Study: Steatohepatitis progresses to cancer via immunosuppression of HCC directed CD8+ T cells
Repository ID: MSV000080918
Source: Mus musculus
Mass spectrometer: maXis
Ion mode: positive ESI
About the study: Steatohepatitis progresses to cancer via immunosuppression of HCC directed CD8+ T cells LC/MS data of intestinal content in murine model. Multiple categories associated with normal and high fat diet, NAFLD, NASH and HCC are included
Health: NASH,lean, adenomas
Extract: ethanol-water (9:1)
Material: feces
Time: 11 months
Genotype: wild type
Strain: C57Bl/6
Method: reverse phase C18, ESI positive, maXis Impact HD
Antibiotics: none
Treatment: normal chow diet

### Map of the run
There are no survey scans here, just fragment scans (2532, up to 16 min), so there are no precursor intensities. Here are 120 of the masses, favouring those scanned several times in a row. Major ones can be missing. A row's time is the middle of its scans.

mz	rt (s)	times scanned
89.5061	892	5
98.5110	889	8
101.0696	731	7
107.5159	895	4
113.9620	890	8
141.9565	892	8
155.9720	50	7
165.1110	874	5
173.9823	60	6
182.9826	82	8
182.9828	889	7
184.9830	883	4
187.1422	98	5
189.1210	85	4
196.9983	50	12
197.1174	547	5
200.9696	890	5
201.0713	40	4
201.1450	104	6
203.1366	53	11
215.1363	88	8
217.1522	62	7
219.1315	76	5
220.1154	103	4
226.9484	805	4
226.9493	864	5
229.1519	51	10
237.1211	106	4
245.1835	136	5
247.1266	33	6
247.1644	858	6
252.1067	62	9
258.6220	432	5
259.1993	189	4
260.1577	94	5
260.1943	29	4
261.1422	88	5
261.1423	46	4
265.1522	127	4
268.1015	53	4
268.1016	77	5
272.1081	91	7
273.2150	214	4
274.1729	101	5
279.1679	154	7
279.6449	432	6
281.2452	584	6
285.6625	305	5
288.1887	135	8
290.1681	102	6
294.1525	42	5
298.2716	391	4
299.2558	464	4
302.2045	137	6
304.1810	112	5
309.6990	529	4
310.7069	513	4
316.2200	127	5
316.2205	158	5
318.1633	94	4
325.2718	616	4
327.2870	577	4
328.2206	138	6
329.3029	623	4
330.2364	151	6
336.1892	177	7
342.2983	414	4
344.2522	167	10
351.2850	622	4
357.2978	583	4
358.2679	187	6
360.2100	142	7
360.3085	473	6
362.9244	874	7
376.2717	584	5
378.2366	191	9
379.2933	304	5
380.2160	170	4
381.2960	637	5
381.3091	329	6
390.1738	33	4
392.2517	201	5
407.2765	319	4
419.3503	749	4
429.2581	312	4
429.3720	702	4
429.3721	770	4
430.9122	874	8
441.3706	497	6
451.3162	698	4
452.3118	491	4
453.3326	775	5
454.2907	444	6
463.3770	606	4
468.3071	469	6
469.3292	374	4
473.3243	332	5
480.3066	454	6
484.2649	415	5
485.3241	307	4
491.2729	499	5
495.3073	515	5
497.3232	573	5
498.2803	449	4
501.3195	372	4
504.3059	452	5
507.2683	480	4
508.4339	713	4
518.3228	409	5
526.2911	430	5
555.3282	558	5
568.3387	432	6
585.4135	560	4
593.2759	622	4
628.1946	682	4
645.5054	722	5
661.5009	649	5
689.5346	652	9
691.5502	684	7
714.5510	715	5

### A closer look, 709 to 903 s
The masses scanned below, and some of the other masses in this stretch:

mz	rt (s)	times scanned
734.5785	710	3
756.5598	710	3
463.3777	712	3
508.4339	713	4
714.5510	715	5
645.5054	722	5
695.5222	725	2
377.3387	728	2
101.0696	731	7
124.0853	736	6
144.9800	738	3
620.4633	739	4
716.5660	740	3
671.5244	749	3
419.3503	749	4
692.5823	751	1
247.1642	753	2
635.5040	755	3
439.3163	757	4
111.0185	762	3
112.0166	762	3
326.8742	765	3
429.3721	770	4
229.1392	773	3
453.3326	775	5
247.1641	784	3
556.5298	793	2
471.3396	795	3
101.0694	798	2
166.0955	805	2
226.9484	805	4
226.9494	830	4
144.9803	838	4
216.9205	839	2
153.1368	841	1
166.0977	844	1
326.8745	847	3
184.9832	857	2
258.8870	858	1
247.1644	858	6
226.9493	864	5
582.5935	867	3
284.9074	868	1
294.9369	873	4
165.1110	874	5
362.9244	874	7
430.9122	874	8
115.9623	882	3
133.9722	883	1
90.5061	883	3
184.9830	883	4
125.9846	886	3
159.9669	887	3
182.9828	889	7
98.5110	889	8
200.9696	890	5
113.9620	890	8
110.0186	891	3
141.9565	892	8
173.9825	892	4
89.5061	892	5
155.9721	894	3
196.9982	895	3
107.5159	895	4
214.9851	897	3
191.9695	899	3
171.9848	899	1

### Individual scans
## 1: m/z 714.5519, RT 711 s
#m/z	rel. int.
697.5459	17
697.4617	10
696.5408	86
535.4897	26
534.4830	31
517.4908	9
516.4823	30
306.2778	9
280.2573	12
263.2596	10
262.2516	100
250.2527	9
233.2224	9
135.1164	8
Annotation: A weak lead: HexCer 34:2;O3, C40H75NO9, [M+H]+.
Peak assignments: 534.4830 C34H64NO3+ | 517.4908 C35H65O2+ | 516.4823 C35H64O2+• | 306.2778 C20H36NO+ | 262.2516 C18H32N+ | 135.1164 C10H15+

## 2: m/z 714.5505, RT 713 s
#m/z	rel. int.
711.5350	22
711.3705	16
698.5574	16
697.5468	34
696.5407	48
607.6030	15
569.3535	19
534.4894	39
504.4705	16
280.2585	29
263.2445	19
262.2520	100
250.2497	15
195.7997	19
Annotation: C40H76NO9+; most likely C40H75NO9 as [M+H]+. No structure assigned.

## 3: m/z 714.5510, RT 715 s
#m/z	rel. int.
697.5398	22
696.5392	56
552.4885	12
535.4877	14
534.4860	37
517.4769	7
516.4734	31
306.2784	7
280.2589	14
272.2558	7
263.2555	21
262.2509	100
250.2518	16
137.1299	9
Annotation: A weak lead: HexCer 34:2;O3, C40H75NO9, [M+H]+.
Peak assignments: 696.5392 C40H74NO8+ loss of H2O | 552.4885 C38H64O2+• | 534.4860 C34H64NO3+ | 516.4734 C34H62NO2+ | 306.2784 C20H36NO+ | 272.2558 C16H34NO2+ | 262.2509 C18H32N+ | 250.2518 C17H32N+

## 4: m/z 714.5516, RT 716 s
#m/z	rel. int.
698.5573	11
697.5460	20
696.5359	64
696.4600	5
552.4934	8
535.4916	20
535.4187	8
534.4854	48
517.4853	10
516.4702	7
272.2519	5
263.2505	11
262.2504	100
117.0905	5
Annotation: A weak lead: HexCer 34:2;O3, C40H75NO9, [M+H]+.
Peak assignments: 697.5460 C40H75NO8+• | 696.5359 C40H74NO8+ loss of H2O | 552.4934 C34H66NO4+ | 534.4854 C34H64NO3+ | 262.2504 C18H32N+ | 117.0905 C6H13O2+

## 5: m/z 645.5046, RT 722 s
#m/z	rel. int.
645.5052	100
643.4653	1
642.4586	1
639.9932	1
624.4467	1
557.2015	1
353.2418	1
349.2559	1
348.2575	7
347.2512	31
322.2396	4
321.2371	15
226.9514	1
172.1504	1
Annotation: Tentative composition C38H70NaO6+.
Peak assignments: 645.5052 C38H70NaO6+ (precursor) | 347.2512 C20H36NaO3+ | 321.2371 C18H34NaO3+
Candidates for C38H70O6 [M+Na]+, with the chance of each: CCCCCCCCC1OC1CCCCCCCC(=O)OCCOC(=O)CCCCCCCC1OC1CCCCCCCC 0.16 | CCCCCCC(O)CC=CCCCCCCCC(=O)OCCOC(=O)CCCCCCCC=CCC(O)CCCCCC 0.14 | none of these 0.70

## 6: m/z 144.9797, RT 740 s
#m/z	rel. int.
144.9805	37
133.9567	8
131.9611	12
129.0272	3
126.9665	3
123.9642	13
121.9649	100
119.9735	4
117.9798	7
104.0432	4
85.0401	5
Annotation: Likely inorganic or metal-containing ion.

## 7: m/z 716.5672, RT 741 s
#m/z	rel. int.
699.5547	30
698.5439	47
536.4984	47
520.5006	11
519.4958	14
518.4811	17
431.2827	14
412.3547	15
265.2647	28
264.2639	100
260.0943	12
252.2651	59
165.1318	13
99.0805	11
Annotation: The ion is C40H78NO9+. A better scan would help confirm this.

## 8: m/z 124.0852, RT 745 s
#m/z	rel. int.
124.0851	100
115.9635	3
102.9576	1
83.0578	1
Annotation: The ion is C6H10N3+. A better scan would help confirm this.

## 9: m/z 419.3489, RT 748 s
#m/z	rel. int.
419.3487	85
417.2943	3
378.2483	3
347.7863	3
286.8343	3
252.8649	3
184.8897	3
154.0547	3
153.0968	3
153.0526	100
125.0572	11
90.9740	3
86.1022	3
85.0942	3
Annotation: Tentative composition C27H47O3+. A better scan would help confirm this.
Peak assignments: 419.3487 C27H47O3+ (precursor) | 153.0526 C8H9O3+

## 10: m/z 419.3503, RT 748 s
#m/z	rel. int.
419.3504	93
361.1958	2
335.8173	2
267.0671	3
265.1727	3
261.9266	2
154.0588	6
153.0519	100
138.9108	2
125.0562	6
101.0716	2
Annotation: Tentative composition C27H47O3+. A better scan would help confirm this. Much of the strong signal is not assigned to this ion.

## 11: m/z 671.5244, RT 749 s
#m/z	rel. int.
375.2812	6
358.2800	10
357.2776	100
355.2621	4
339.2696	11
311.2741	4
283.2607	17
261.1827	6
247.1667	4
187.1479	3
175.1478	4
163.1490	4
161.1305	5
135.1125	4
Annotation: Tentative composition C42H71O6+. A better scan would help confirm this.
Peak assignments: 357.2776 C24H37O2+ | 283.2607 C18H35O2+ | 261.1827 C17H25O2+ | 161.1305 C12H17+

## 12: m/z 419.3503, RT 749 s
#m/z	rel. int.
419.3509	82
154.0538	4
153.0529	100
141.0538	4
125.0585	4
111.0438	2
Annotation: C27H47O3+; most likely C27H46O3 as [M+H]+. No structure assigned.
Peak assignments: 419.3509 C27H47O3+ (precursor) | 153.0529 C8H9O3+ | 141.0538 C7H9O3+
Candidates for C27H46O3 [M+H]+, with the chance of each: CCCCCCCCCCCCCCCCCCCCC1=CC(=O)C=C(OC)C1=O (in silico) 0.08 | COc1c(O)cc(O)cc1CCC(C)CCCC(C)CCCC(C)CCC=C(C)C 0.04 | none of these 0.88

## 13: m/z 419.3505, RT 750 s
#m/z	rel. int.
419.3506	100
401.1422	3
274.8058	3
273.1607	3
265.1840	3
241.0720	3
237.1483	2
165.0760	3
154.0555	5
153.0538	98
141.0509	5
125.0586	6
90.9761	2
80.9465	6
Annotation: Tentative composition C27H47O3+. A better scan would help confirm this.
Peak assignments: 419.3506 C27H47O3+ (precursor) | 153.0538 C8H9O3+ | 125.0586 C7H9O2+

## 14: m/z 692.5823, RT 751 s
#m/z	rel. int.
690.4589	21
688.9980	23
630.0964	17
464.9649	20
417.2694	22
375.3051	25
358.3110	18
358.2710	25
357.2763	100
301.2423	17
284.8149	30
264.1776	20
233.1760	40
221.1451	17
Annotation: Tentative composition C42H78NO6+. This ion alone may not settle the call.

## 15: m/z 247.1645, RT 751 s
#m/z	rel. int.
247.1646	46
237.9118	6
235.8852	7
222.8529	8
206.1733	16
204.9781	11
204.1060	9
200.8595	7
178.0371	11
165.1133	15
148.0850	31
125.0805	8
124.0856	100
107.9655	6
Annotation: Tentative composition C12H19N6+. A better scan would help confirm this.
Peak assignments: 247.1646 C12H19N6+ (precursor) | 148.0850 C8H10N3+ loss of C4H9N3 | 125.0805 C5H9N4+ | 124.0856 C6H10N3+

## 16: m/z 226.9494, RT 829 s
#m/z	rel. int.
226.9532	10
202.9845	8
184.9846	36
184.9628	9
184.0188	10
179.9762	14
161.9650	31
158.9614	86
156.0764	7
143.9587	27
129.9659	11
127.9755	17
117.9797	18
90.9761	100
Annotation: Likely salt cluster ion.

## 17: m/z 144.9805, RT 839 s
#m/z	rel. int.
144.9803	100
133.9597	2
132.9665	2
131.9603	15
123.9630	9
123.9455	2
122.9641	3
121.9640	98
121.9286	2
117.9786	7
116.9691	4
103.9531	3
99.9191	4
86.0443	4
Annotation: Likely inorganic or metal-containing ion.

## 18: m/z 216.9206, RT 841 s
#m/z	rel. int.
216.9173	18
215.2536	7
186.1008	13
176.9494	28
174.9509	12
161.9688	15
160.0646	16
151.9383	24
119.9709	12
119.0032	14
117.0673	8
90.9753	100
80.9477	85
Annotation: Reads as salt cluster ion (C2H2O4ClNa4+). A better scan would help confirm this.

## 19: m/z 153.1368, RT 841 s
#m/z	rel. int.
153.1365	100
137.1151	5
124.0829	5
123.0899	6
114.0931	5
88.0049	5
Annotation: Tentative composition C9H17N2+. A better scan would help confirm this.

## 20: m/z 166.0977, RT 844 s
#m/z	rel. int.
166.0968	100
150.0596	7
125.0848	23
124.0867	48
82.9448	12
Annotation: Tentative composition C8H12N3O+. A better scan would help confirm this.
Peak assignments: 166.0968 C8H12N3O+ (precursor) | 124.0867 C6H10N3+ loss of C2H2O
Candidates for C8H11N3O [M+H]+, with the chance of each: N-(2,5-dimethylpyrimidin-4-yl)acetamide, CC(=O)Nc1nc(C)ncc1C (in silico) 0.06 | CC(=O)Nc1cnc(C)nc1C (in silico) 0.03 | CC(=O)Nc1nc(C)cnc1C (in silico) 0.03 | none of these 0.88

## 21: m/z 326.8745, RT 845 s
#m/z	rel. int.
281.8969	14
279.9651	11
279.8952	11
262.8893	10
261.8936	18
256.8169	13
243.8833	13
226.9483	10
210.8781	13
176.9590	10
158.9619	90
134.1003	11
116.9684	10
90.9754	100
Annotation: Likely inorganic or metal-containing ion. A better scan would help confirm this.

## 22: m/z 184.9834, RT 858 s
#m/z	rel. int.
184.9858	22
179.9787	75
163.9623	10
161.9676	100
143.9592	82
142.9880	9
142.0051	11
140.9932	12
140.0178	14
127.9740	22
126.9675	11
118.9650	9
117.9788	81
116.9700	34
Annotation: Likely inorganic or metal-containing ion.

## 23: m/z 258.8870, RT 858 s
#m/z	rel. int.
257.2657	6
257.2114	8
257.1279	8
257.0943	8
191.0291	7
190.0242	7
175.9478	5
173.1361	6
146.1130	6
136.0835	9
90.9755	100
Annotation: Reads as salt cluster ion (CH5O4Cl2Na3K+). A better scan would help confirm this.

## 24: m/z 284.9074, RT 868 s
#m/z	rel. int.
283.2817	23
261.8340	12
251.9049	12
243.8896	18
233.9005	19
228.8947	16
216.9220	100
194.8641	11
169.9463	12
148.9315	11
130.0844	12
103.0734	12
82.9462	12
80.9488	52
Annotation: Tentative composition C6H5Cl3NaO5+. This ion alone may not settle the call. Much of the strong signal is not assigned to this ion.

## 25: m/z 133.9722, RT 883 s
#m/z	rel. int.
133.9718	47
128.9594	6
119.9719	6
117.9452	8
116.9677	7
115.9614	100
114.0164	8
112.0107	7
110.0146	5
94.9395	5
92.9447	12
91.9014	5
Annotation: C3H4NOS2+; most likely C3H3NOS2 as [M+H]+. No structure assigned.
Peak assignments: 133.9718 C3H4NOS2+ (precursor) | 115.9614 C3H2NS2+ loss of H2O | 92.9447 CHOS2+ loss of C2H3N
Candidates for C3H3NOS2 [M+H]+, with the chance of each: 2-hydroxysulfanyl-1,3-thiazole, OSc1nccs1 0.12 | none of these 0.88

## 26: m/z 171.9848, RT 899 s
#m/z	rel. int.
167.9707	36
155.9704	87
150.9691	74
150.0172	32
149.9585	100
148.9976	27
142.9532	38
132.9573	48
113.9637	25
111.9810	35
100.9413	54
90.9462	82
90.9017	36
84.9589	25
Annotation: Formula: undetermined. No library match.

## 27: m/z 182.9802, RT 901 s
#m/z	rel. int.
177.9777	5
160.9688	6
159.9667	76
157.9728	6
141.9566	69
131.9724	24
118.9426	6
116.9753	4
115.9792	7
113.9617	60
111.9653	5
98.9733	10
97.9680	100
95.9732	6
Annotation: Likely inorganic or metal-containing ion.

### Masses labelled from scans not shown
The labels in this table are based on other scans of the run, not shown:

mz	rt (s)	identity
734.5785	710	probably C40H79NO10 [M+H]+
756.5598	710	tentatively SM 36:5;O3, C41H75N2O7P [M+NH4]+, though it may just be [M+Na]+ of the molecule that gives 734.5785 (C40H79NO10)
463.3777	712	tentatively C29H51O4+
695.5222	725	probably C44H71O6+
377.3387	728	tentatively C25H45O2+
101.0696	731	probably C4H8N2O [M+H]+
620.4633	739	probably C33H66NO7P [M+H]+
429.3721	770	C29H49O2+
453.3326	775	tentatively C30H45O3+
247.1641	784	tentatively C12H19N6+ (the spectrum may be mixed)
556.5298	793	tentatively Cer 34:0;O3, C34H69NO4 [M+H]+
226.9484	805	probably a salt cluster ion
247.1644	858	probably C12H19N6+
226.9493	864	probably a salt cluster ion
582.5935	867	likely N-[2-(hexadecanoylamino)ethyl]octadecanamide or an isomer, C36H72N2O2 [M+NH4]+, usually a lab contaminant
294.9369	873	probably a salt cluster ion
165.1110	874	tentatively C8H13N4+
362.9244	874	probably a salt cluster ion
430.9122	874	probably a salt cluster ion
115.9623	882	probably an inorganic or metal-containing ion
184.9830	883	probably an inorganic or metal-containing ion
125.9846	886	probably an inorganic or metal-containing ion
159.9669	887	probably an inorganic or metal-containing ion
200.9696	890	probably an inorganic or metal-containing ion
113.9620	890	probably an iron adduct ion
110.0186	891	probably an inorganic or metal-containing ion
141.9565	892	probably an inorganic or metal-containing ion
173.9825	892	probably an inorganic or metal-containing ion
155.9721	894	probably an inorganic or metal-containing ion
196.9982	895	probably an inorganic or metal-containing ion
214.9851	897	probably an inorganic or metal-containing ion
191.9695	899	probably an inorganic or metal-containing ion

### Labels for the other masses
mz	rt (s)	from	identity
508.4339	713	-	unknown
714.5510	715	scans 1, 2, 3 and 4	tentatively HexCer 34:2;O3, C40H75NO9 [M+H]+
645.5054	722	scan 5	tentatively C38H70NaO6+
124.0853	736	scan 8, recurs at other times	probably C6H10N3+ (perhaps background, or a peak's tail)
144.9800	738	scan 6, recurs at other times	probably an inorganic or metal-containing ion (perhaps background, or a peak's tail)
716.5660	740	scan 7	probably C40H78NO9+
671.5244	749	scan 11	tentatively C42H71O6+
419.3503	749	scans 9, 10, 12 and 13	probably C27H46O3 [M+H]+
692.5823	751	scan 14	tentatively C42H78NO6+
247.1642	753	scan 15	tentatively C12H19N6+
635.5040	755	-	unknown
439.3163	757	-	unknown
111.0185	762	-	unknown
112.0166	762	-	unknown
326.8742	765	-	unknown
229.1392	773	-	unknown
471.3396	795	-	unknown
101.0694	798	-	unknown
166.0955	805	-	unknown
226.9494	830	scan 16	probably a salt cluster ion
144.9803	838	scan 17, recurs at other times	probably an inorganic or metal-containing ion (perhaps background, or a peak's tail)
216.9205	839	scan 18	probably a salt cluster ion
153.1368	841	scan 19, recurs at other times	tentatively C9H17N2+ (perhaps background, or a peak's tail)
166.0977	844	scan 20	tentatively C8H12N3O+
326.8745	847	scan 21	probably an inorganic or metal-containing ion
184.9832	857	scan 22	probably an inorganic or metal-containing ion
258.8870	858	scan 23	probably a salt cluster ion
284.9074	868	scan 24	tentatively C6H5Cl3NaO5+ (the spectrum may be mixed)
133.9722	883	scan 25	probably C3H3NOS2 [M+H]+
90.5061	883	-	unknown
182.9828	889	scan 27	probably an inorganic or metal-containing ion
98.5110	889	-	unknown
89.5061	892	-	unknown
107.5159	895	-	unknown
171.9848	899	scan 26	unknown